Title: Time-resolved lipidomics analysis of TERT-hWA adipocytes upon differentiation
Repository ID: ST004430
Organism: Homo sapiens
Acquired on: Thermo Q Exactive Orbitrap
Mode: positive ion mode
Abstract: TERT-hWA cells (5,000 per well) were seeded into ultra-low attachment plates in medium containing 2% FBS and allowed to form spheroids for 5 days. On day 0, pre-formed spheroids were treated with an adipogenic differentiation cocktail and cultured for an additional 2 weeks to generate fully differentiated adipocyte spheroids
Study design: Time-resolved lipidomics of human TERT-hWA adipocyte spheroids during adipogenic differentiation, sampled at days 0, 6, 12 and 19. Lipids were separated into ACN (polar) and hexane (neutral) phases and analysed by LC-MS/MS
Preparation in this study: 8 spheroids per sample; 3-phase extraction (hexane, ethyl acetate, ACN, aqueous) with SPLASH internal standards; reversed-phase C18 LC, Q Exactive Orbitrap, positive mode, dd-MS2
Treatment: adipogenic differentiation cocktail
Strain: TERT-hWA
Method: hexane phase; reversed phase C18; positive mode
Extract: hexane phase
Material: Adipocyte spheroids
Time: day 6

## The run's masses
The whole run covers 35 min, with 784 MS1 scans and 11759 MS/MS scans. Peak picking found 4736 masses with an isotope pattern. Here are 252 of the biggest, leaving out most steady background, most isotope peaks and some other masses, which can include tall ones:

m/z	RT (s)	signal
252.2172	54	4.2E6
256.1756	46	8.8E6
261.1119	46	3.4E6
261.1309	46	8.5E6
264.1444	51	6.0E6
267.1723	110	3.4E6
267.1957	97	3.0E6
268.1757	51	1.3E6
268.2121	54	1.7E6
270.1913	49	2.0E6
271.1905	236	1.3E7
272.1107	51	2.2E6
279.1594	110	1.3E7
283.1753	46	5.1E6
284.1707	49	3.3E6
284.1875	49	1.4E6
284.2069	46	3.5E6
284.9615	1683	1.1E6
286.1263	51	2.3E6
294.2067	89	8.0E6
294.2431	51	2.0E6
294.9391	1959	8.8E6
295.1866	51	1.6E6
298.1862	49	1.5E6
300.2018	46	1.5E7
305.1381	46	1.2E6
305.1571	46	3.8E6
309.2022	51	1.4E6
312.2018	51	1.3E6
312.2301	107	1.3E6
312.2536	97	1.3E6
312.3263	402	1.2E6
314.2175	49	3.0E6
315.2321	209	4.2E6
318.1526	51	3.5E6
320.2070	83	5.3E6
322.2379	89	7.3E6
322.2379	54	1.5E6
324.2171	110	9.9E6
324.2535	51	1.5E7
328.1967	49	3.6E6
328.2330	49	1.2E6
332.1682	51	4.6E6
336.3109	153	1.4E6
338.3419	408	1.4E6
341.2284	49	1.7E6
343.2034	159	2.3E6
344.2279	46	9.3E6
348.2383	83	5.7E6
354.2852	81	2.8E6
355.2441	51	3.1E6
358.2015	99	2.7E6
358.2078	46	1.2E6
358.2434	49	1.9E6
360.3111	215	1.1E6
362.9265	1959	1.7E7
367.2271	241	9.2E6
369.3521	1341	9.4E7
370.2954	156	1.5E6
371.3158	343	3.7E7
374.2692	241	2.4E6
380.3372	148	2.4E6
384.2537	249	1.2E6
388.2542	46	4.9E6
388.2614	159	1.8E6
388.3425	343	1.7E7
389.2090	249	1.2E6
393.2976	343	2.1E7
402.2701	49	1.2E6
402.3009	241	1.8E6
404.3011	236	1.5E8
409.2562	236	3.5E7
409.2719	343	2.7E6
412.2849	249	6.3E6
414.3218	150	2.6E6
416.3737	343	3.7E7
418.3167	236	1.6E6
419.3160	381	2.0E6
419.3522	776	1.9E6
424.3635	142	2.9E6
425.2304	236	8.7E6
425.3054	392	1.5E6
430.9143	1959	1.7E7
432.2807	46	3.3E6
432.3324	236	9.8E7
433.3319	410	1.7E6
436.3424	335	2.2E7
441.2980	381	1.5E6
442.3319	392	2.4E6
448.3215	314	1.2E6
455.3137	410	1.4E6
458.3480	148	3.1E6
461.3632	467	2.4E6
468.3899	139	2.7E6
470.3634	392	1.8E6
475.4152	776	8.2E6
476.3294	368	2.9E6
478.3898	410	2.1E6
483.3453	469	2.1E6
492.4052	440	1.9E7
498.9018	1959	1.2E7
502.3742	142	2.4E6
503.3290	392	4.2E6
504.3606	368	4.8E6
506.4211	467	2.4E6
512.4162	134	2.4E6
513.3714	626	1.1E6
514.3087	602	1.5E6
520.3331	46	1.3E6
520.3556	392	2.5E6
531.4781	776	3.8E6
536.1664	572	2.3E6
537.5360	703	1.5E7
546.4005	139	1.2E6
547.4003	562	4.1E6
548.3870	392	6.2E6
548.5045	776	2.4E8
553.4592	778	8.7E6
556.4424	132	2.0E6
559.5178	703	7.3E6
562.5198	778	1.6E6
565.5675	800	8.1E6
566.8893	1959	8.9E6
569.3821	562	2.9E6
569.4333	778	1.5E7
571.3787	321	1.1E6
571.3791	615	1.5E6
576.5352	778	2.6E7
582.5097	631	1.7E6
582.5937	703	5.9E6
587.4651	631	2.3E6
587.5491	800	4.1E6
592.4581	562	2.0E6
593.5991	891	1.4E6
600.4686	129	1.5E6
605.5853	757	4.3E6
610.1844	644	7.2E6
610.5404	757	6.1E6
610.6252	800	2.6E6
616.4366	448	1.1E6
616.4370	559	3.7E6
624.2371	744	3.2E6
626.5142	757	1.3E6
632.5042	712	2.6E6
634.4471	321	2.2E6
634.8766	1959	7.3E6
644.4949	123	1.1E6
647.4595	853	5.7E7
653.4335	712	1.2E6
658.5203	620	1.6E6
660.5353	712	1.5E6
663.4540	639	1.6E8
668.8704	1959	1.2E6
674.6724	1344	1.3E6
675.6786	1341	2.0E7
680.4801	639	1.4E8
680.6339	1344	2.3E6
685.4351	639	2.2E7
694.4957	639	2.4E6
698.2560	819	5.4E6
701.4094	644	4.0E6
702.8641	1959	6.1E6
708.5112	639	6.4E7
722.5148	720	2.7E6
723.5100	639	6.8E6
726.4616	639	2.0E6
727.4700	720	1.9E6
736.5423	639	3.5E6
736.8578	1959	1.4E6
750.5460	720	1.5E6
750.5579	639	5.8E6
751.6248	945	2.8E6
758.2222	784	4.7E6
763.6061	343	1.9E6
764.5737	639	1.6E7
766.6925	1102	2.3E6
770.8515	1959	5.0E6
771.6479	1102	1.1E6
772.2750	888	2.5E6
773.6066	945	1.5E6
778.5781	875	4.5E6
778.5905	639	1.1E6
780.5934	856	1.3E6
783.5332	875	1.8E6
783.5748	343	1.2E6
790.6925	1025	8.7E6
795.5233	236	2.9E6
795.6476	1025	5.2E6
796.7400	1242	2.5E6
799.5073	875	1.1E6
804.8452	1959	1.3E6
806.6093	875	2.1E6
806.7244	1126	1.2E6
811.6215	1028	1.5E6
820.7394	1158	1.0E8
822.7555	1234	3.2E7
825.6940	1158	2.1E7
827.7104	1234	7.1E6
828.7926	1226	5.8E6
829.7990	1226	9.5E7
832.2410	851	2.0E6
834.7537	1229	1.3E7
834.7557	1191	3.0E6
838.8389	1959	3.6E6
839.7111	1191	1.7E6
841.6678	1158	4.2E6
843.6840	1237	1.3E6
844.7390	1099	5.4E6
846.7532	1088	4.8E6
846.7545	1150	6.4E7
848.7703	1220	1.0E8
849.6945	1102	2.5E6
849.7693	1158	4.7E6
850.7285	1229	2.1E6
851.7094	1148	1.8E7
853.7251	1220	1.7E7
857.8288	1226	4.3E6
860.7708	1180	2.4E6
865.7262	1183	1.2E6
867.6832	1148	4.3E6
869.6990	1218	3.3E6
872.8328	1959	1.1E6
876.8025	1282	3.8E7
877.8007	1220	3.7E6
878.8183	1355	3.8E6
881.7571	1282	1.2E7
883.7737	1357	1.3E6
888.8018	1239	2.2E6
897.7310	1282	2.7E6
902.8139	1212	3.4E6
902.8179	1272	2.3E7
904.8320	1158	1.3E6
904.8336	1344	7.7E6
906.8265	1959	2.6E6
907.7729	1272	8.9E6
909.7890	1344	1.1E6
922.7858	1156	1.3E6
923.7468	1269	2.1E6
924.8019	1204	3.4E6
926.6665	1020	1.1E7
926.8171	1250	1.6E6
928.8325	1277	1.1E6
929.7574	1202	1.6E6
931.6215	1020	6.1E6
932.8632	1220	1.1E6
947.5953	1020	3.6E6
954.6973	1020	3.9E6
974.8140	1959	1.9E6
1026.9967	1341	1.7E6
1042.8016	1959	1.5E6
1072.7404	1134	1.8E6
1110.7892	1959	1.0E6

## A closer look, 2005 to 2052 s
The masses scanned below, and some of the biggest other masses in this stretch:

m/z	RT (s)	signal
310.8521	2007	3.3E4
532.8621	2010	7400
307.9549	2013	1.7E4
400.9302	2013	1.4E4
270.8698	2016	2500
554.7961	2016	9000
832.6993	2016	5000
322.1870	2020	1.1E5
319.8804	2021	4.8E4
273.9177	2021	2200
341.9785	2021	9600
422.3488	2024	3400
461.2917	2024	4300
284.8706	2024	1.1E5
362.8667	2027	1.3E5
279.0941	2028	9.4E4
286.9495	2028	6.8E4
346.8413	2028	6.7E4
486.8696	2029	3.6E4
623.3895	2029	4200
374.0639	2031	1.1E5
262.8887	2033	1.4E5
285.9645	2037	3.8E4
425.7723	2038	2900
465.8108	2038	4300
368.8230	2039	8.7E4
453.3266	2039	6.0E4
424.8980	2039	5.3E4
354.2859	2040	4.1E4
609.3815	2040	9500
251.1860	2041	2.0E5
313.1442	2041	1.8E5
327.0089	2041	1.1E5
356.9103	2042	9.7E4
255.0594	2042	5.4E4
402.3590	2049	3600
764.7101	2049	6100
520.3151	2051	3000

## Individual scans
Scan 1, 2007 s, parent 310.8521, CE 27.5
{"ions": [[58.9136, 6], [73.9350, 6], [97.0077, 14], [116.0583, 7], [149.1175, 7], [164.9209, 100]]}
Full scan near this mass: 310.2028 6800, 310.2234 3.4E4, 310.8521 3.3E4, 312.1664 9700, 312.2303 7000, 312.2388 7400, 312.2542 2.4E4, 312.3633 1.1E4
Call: Reads as inorganic or metal-containing ion. (p = 0.65) The spectrum may be mixed.

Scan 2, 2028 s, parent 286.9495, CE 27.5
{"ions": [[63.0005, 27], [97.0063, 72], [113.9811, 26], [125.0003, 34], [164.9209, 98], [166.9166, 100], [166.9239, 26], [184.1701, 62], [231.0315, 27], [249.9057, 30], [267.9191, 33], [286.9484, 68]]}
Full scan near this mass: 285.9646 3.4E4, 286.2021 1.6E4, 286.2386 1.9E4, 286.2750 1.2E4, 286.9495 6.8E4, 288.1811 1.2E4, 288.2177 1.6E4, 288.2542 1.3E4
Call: Reads as inorganic or metal-containing ion. A better scan would help confirm this. (p = 0.78)

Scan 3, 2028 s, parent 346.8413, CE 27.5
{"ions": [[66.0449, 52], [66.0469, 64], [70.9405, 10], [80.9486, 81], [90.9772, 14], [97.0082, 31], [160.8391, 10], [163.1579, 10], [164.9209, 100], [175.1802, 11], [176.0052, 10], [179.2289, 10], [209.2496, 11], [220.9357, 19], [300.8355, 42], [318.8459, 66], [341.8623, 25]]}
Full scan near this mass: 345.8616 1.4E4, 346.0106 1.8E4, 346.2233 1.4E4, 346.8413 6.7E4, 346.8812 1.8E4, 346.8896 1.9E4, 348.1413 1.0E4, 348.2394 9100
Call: Reads as inorganic or metal-containing ion. (p = 0.80)

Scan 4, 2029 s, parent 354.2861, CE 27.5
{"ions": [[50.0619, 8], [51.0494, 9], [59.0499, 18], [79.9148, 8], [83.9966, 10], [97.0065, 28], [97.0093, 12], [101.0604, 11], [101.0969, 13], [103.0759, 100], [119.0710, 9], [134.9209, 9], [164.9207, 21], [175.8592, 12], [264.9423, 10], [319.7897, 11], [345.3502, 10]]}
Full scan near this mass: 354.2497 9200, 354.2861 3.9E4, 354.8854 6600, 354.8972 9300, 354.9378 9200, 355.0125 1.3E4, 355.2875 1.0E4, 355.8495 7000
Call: Tentatively CCCCOCCOCCOCOCCOCCOCCCC (C17H36O6, [M+NH4]+). A better scan would help confirm this. (p = 0.56).
Ranked candidates for C17H36O6 [M+NH4]+:
- CCCCOCCOCCOCOCCOCCOCCCC 56%
- something else 44%
Peak assignments:
- 59.0499 C3H7O+
- 101.0604 C5H9O2+
- 101.0969 C6H13O+
- 103.0759 C5H11O2+
- 119.0710 C5H11O3+

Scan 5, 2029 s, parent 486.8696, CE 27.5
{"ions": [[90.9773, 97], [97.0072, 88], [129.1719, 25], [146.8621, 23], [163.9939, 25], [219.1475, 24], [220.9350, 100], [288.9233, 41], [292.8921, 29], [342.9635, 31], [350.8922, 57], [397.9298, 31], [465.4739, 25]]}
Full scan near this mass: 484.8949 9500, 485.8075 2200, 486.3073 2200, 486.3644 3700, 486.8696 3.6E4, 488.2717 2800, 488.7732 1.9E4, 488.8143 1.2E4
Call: Reads as inorganic or metal-containing ion. (p = 0.80)

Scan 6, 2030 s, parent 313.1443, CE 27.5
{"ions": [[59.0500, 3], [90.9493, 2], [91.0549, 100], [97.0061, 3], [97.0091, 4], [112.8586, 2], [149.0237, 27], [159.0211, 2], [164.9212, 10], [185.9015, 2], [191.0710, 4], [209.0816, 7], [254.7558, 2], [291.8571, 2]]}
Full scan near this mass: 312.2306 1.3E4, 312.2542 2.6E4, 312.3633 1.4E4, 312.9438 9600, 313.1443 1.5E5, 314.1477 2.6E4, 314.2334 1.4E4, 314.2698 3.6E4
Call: [M+H]+ of C19H20O4; probably Benzyl butyl phthalate, CCCCOC(=O)c1ccccc1C(=O)OCc1ccccc1 or a near isomer. (p = 0.81). Likely class: Benzene and substituted derivatives.
Peak assignments:
- 91.0549 C7H7+
- 149.0237 C8H5O3+
- 209.0816 C11H13O4+

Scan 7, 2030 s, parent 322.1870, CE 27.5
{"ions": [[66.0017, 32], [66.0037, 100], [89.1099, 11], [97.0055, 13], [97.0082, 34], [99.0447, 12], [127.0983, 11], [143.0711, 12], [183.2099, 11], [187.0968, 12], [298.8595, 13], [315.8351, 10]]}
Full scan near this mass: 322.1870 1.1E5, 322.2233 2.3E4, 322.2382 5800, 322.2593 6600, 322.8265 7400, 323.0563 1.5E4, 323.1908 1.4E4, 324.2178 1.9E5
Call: By mass alone: 143.0711 C7H11O3+, 127.0983 C5H11N4+, 99.0447 C5H7O2+.

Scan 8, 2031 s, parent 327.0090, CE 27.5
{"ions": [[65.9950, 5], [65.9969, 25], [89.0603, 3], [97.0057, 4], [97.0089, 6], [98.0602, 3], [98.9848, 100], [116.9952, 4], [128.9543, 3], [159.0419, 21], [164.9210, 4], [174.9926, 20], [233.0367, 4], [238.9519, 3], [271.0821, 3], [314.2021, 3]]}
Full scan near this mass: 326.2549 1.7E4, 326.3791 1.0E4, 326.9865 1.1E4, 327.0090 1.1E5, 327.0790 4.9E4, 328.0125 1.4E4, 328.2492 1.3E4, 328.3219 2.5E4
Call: Ion formula probably C9H19Cl3O4P+.

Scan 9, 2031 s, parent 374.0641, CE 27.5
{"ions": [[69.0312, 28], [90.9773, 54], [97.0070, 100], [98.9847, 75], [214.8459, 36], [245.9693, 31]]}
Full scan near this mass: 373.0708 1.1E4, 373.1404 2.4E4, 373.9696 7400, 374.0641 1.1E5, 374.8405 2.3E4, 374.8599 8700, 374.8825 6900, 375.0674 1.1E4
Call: Reads as inorganic or metal-containing ion. (p = 0.65)

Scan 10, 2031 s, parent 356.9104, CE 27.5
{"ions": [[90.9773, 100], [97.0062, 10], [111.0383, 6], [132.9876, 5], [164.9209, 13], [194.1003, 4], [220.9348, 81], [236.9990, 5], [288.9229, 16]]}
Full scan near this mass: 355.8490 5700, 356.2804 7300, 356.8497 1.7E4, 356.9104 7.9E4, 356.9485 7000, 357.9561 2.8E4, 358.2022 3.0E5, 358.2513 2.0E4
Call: Reads as inorganic or metal-containing ion. A better scan would help confirm this. (p = 0.78)

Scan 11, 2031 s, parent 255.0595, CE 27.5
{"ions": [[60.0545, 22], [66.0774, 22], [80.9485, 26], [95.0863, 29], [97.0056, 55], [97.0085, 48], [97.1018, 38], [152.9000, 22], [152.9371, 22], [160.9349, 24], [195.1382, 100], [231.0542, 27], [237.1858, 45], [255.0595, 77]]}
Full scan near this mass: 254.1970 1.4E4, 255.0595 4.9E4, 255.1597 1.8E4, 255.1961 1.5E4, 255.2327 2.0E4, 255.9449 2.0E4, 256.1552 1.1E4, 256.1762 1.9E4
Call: Not annotated. The spectrum may be mixed.

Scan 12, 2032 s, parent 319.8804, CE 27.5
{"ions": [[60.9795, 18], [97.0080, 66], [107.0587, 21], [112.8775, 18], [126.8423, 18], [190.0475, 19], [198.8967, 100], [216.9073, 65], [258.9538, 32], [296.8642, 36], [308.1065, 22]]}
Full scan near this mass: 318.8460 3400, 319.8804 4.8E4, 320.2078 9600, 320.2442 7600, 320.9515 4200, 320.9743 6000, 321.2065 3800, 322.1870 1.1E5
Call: Reads as inorganic or metal-containing ion. (p = 0.80)

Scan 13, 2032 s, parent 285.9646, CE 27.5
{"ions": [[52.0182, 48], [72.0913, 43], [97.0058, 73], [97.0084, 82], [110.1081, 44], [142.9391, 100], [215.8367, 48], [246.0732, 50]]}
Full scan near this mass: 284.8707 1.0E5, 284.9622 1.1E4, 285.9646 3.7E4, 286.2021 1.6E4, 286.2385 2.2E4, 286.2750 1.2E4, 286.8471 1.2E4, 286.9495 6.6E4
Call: Reads as inorganic or metal-containing ion. A better scan would help confirm this. (p = 0.78) The spectrum may be mixed.

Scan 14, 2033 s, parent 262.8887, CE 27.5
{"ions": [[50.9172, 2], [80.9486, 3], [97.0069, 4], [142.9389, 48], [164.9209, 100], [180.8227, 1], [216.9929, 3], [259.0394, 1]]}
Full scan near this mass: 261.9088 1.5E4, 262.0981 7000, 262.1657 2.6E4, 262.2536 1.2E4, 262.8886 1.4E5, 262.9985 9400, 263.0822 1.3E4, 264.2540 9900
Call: Reads as inorganic or metal-containing ion. (p = 0.80)

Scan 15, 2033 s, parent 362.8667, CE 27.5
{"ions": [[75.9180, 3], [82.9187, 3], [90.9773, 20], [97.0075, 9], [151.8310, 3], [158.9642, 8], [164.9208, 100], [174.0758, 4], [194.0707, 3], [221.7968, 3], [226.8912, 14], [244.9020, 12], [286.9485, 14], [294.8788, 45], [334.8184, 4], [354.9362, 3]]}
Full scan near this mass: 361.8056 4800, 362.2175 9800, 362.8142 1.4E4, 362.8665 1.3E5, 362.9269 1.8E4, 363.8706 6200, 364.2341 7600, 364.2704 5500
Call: Reads as inorganic or metal-containing ion. (p = 0.80)

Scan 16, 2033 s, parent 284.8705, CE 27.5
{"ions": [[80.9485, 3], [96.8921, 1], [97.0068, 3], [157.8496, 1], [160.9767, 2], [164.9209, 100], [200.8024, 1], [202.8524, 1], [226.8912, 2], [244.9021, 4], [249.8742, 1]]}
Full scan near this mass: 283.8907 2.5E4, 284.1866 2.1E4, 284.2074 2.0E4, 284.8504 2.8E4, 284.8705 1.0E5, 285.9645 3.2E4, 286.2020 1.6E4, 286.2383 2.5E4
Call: Reads as inorganic or metal-containing ion. (p = 0.80)

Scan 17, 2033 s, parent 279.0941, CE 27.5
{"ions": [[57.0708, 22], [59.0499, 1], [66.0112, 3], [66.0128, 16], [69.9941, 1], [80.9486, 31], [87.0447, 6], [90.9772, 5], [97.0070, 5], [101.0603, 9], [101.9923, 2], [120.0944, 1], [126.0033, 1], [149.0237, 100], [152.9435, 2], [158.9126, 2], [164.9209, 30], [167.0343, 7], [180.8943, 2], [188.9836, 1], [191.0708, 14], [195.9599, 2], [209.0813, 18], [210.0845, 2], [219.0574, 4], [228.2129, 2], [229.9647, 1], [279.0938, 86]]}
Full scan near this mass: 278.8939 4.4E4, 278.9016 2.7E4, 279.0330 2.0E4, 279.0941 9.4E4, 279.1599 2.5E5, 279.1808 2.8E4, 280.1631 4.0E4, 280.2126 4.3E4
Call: Ion formula probably C18H16OP+. Some main peaks are unassigned, so the spectrum may be mixed. The spectrum may be mixed.

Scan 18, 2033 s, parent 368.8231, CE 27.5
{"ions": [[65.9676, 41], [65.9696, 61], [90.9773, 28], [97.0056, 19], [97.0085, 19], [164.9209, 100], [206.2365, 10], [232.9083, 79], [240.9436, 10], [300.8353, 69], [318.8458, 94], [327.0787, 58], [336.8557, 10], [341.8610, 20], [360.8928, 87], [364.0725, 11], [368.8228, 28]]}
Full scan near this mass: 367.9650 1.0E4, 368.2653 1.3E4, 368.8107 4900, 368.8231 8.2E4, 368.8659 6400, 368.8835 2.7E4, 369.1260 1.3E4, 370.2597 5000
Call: Reads as inorganic or metal-containing ion. (p = 0.80)

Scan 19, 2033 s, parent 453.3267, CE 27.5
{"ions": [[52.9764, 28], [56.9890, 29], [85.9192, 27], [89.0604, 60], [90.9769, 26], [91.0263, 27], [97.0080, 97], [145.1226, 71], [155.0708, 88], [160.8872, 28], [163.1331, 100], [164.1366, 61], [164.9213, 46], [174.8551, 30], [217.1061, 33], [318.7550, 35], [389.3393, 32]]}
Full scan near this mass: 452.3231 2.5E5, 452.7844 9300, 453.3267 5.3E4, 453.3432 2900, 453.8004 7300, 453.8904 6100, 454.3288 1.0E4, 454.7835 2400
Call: Ion formula probably C22H46NO8+. The selected precursor is its M+1 isotope peak.

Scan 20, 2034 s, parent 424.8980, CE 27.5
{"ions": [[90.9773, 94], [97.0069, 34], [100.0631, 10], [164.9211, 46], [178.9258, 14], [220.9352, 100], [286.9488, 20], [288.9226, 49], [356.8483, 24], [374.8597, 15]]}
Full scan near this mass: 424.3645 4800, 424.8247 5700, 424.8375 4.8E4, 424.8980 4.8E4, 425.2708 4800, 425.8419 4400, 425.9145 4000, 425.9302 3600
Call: Reads as inorganic or metal-containing ion. A better scan would help confirm this. (p = 0.78) The spectrum may be mixed.

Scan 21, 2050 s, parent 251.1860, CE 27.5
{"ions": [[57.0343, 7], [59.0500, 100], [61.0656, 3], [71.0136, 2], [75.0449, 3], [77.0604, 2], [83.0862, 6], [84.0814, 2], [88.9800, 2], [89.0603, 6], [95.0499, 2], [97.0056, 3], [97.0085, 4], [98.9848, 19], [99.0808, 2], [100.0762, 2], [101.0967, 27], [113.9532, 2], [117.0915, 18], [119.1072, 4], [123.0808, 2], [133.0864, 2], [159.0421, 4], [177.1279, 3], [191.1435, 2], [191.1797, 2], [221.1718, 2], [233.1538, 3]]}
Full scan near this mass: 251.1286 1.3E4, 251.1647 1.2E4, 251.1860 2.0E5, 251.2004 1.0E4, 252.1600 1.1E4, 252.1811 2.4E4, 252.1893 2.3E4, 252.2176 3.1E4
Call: Ion C12H27O5+, likely [M+H]+ of C12H26O5; structure open. (p = 0.96). Likely class: Organooxygen compounds.
Ranked candidates for C12H26O5 [M+H]+:
- Tetrapropylene glycol, CC(O)COC(C)COC(C)COC(C)CO 31%
- 1-[2-[2-(2-hydroxypropoxy)propoxy]propoxy]propan-2-ol, CC(O)COCC(C)OCC(C)OCC(C)O 6%
- 3-[3-[3-(3-hydroxypropoxy)propoxy]propoxy]propan-1-ol, OCCCOCCCOCCCOCCCO 5%
- CC(O)COC(C)COCC(C)OCC(C)O 3%
- something else 55%
Peak assignments:
- 57.0343 C3H5O+
- 59.0500 C3H7O+
- 83.0862 C6H11+
- 89.0603 C4H9O2+
- 101.0967 C6H13O+
- 117.0915 C6H13O2+

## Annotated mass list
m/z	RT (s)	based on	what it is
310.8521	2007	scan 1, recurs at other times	probably an inorganic or metal-containing ion (perhaps background, or a peak's tail)
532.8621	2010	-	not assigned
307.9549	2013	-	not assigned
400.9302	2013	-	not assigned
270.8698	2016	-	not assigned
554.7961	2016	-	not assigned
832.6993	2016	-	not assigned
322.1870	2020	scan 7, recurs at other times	not assigned (perhaps background, or a peak's tail)
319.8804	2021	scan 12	probably an inorganic or metal-containing ion
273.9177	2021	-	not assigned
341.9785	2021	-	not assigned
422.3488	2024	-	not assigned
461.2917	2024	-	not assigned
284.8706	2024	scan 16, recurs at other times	probably an inorganic or metal-containing ion (perhaps background, or a peak's tail)
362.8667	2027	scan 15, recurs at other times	probably an inorganic or metal-containing ion (perhaps background, or a peak's tail)
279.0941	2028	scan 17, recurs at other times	tentatively C18H16OP+ (the spectrum may be mixed) (perhaps background, or a peak's tail)
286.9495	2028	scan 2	probably an inorganic or metal-containing ion
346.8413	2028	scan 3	probably an inorganic or metal-containing ion
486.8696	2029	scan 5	probably an inorganic or metal-containing ion
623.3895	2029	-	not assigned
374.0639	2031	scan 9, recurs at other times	probably an inorganic or metal-containing ion (perhaps background, or a peak's tail)
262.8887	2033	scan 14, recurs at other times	probably an inorganic or metal-containing ion (perhaps background, or a peak's tail)
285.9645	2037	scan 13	probably an inorganic or metal-containing ion
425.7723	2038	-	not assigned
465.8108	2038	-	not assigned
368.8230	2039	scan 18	probably an inorganic or metal-containing ion
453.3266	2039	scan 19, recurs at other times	perhaps an isotope peak of C22H46NO8+ (perhaps background, or a peak's tail)
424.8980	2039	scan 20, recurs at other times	probably an inorganic or metal-containing ion (perhaps background, or a peak's tail)
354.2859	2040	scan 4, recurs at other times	tentatively CCCCOCCOCCOCOCCOCCOCCCC, C17H36O6 [M+NH4]+, usually a lab contaminant (perhaps background, or a peak's tail)
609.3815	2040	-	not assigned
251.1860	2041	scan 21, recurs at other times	probably C12H26O5 [M+H]+ (perhaps background, or a peak's tail)
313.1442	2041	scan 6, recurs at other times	likely Benzyl butyl phthalate or an isomer, C19H20O4 [M+H]+, usually a lab contaminant (perhaps background, or a peak's tail)
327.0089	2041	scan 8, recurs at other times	tentatively C9H19Cl3O4P+ (perhaps background, or a peak's tail)
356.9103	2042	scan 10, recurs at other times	probably an inorganic or metal-containing ion (perhaps background, or a peak's tail)
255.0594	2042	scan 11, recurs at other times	not assigned (perhaps background, or a peak's tail)
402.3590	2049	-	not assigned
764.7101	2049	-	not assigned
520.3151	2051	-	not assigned